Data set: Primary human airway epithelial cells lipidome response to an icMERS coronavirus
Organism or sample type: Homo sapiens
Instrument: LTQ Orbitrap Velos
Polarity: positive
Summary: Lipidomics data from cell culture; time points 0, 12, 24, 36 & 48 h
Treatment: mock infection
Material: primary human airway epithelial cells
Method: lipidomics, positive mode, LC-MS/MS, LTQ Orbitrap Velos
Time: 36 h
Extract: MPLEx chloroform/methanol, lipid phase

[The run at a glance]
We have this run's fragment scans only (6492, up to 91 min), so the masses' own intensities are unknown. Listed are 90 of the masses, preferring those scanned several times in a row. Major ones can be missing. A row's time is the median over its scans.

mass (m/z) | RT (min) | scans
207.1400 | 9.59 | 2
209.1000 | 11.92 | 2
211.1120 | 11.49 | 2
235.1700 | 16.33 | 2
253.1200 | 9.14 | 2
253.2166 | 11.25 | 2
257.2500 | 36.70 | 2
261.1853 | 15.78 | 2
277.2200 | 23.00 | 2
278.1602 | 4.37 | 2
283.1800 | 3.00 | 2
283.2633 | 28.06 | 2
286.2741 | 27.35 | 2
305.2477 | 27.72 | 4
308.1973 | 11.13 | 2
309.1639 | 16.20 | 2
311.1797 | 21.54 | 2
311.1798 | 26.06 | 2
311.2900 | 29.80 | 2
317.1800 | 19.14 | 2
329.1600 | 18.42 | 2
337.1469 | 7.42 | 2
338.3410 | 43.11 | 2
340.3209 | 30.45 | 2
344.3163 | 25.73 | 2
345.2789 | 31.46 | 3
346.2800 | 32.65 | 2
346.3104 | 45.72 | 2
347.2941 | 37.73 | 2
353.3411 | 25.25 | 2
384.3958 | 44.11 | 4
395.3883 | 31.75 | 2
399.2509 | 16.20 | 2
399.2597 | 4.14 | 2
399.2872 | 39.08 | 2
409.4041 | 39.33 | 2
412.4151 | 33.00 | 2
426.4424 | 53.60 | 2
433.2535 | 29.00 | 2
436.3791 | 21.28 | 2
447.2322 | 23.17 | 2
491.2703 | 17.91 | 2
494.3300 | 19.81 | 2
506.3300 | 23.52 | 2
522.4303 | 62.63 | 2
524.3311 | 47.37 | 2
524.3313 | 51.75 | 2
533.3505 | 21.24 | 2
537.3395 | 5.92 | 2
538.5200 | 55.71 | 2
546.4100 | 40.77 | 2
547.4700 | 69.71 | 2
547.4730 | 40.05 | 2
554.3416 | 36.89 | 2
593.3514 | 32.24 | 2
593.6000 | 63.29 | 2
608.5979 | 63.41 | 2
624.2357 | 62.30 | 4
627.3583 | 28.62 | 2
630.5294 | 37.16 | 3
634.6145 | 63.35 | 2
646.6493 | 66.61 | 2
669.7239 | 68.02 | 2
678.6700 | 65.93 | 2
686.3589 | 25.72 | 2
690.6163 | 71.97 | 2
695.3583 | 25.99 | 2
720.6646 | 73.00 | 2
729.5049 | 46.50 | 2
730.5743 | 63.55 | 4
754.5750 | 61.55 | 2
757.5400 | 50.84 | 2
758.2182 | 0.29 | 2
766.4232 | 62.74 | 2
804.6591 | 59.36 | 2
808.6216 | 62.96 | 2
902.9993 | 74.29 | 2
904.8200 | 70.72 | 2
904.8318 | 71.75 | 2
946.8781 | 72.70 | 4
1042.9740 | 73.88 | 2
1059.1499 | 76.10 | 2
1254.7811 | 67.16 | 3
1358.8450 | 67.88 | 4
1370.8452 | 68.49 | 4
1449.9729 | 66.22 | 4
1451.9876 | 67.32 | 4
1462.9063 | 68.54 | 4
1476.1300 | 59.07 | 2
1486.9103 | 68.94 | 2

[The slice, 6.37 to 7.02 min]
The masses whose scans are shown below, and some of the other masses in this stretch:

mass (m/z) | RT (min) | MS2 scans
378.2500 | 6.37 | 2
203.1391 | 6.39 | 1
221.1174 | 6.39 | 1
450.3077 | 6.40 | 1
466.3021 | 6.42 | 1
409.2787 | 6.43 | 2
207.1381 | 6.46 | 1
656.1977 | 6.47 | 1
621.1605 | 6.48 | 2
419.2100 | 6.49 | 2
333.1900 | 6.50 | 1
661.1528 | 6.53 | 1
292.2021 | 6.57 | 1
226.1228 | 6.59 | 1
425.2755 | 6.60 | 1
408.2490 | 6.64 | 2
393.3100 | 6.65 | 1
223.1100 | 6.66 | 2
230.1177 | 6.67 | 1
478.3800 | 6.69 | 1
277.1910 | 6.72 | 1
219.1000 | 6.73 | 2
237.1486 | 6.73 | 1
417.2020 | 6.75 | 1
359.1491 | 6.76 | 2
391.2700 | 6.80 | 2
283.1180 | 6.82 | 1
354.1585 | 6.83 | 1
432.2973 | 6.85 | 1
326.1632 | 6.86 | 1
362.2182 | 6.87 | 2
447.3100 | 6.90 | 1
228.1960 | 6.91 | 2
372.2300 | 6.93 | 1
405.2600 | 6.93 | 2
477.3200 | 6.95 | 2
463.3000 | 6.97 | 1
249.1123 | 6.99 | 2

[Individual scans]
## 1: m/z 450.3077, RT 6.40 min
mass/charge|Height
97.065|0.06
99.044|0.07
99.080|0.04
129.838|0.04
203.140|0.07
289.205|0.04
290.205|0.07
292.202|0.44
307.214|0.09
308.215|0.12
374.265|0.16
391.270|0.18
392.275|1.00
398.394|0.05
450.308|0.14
Low-mass fragments fit 99.044 C5H7O2+, 97.065 C6H9O+. No formula scored well. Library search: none.

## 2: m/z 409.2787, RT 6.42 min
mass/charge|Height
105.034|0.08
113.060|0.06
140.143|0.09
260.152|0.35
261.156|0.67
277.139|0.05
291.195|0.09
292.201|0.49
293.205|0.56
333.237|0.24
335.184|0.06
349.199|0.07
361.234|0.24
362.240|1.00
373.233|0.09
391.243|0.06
Low-mass fragments fit 140.143 C9H18N+. No formula scored well. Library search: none.

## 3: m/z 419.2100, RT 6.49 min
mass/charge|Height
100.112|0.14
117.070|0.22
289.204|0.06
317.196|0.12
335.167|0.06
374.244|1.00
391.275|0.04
Low-mass fragments fit 117.070 C9H9+, 100.112 C6H14N+. No formula scored well. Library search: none.

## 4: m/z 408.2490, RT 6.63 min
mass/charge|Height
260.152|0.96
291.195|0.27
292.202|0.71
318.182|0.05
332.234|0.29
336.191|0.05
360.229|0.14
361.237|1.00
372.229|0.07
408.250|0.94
Candidate ion formulas, none certain: C21H34N3O5+, score 0.86. If right, neutral C21H33N3O5, [M+H]+. If C21H34N3O5+: assigned product ions: 372.229 C21H30N3O3+, 360.229 C20H30N3O3+, 336.191 C17H26N3O4+, 332.234 C19H30N3O2+, 318.182 C17H24N3O3+, 292.202 C16H26N3O2+. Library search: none.

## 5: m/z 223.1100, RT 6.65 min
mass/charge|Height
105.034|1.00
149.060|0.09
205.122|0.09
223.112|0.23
Candidate ion formulas, none certain: C9H20O4P+, score 0.59. If right, neutral C9H19O4P, [M+H]+. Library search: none.

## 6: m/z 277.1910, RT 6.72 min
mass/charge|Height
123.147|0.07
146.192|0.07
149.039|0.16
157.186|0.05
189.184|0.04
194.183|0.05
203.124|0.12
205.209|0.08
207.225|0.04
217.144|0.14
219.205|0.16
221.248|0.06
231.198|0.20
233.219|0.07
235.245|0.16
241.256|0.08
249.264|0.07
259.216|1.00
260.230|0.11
Ion formula probably C16H25N2O2+. A better scan would help confirm this.

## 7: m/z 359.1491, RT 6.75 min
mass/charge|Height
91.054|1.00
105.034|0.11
Ion formula probably C20H23O6+.
Peaks:
  m/z 105.034 C7H5O+
  m/z 91.054 C7H7+

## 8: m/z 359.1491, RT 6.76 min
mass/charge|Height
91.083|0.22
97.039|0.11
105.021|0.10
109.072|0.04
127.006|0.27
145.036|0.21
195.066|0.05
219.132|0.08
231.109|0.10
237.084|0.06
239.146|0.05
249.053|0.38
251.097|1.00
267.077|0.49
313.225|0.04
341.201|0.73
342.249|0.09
Ion formula probably C20H23O6+. A better scan would help confirm this. Some main peaks are unassigned, so the spectrum may be mixed.

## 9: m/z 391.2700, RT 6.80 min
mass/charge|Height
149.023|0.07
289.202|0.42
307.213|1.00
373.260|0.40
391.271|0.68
Ion C21H35N4O3+, likely [M+H]+ of C21H34N4O3; structure open.
Candidates for C21H34N4O3 [M+H]+, with the chance of each:
  13% CCCCC(=O)Nc1cc(NC(=O)CCCC)c(NC(=O)CCCC)cc1N (in silico)
  5% CC(C)(C)C(=O)Nc1cc(NC(=O)C(C)(C)C)c(NC(=O)C(C)(C)C)cc1N (in silico)
  82% not listed
Peaks:
  m/z 391.271 C21H35N4O3+ precursor
  m/z 373.260 C21H33N4O2+
  m/z 307.213 C16H27N4O2+
  m/z 289.202 C16H25N4O+
  m/z 149.023 C8H5O3+

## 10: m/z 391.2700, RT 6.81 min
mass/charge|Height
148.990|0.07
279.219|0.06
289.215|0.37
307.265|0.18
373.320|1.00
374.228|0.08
The ion is C21H35N4O3+. A better scan would help confirm this. Some main peaks are unassigned, so the spectrum may be mixed.

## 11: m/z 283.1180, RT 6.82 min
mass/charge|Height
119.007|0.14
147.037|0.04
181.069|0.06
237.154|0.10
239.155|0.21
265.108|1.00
Mass differences fit H2O to 265.108. Candidate ion formulas, none certain: C14H19O6+, score 0.51. If right, neutral C14H18O6, [M+H]+. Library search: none.

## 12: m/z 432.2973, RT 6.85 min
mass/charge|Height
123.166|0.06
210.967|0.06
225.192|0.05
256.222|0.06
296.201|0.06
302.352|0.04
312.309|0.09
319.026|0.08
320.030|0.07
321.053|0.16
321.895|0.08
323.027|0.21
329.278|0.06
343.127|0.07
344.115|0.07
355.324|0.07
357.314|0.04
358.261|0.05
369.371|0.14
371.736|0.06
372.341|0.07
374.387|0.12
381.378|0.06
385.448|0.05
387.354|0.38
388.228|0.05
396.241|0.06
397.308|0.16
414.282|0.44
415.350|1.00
The ion is C23H38N5O3+. This ion alone may not settle the call. Some main peaks are unassigned, so the spectrum may be mixed.

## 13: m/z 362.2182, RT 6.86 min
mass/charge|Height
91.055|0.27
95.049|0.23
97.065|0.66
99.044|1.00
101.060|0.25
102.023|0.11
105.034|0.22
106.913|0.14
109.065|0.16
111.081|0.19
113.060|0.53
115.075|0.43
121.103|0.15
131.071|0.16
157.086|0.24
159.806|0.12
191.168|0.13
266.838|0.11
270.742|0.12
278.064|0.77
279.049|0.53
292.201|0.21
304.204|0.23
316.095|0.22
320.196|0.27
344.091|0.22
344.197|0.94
Ion C17H32NO7+, likely [M+NH4]+ of C17H28O7; structure open. A better scan would help confirm this.
Peaks:
  m/z 191.168 C13H21N+•
  m/z 157.086 C8H13O3+
  m/z 131.071 C6H11O3+
  m/z 115.075 C6H11O2+
  m/z 113.060 C6H9O2+
  m/z 111.081 C7H11O+
  m/z 109.065 C7H9O+
  m/z 105.034 C7H5O+
  m/z 101.060 C5H9O2+
  m/z 99.044 C5H7O2+
  m/z 97.065 C6H9O+
  m/z 95.049 C6H7O+
  m/z 91.055 C7H7+

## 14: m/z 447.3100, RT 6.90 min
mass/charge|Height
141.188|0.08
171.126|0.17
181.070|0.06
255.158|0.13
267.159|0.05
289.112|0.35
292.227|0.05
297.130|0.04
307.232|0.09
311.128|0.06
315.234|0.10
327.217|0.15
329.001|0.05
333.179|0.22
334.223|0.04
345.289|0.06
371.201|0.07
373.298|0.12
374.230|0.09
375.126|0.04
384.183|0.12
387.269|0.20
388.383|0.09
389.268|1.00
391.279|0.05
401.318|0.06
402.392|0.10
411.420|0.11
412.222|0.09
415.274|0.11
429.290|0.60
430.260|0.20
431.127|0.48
Ion formula probably C27H43O5+. Some main peaks are unassigned, so the spectrum may be mixed.

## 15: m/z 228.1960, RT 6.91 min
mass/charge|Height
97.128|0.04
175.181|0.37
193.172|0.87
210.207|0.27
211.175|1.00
The ion is C13H26NO2+. A better scan would help confirm this. Some main peaks are unassigned, so the spectrum may be mixed.

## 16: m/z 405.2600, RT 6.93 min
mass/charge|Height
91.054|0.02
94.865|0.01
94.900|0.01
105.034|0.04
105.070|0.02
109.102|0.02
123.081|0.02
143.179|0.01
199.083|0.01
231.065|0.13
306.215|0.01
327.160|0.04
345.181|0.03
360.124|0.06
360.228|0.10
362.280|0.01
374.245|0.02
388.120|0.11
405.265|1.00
Low-mass fragments fit 123.081 C8H11O+, 105.070 C8H9+, 91.054 C7H7+. No formula scored well. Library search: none.

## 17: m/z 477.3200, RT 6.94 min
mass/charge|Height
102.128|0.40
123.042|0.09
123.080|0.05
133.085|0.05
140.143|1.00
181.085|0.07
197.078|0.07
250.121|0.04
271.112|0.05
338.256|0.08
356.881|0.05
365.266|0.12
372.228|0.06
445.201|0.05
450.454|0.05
Low-mass fragments fit 140.143 C9H18N+, 102.128 C6H16N+. No formula scored well. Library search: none.

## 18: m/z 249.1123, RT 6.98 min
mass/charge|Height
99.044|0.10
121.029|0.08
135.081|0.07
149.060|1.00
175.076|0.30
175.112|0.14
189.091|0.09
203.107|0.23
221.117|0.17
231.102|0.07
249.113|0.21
The ion is C14H17O4+.
Peaks:
  m/z 249.113 C14H17O4+ precursor
  m/z 231.102 C14H15O3+
  m/z 221.117 C13H17O3+
  m/z 203.107 C13H15O2+
  m/z 189.091 C12H13O2+
  m/z 175.112 C12H15O+
  m/z 175.076 C11H11O2+
  m/z 149.060 C9H9O2+
  m/z 135.081 C9H11O+
  m/z 121.029 C7H5O2+
  m/z 99.044 C5H7O2+

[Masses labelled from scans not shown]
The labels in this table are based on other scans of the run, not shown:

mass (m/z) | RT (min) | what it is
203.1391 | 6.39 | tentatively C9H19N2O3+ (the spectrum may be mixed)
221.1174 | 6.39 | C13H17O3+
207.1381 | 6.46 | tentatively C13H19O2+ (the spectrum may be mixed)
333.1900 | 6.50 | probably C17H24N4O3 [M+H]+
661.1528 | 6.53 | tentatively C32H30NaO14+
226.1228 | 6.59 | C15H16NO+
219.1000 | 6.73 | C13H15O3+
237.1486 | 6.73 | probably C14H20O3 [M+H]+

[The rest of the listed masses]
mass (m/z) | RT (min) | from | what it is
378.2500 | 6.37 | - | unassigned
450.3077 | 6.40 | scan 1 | unassigned
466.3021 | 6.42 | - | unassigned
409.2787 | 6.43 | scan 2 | unassigned
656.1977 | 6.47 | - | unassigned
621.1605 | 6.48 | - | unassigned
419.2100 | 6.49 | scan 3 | unassigned
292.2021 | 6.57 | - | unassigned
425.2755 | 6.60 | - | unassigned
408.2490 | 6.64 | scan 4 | unassigned
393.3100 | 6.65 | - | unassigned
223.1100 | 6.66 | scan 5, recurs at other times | unassigned (perhaps background, or a peak's tail)
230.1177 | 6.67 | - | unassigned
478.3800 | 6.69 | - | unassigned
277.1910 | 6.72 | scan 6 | tentatively C16H25N2O2+
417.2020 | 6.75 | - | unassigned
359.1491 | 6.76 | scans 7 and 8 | tentatively C20H23O6+
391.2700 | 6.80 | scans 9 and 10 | probably C21H34N4O3 [M+H]+
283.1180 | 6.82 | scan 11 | unassigned
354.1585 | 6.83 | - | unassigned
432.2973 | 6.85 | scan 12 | probably C23H38N5O3+ (the spectrum may be mixed)
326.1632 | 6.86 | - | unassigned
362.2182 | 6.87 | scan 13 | probably C17H28O7 [M+NH4]+
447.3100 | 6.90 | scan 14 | tentatively C27H43O5+ (the spectrum may be mixed)
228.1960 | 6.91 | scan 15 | probably C13H26NO2+ (the spectrum may be mixed)
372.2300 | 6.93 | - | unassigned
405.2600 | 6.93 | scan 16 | unassigned
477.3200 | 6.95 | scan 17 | unassigned
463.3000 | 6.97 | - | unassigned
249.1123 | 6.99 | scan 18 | C14H17O4+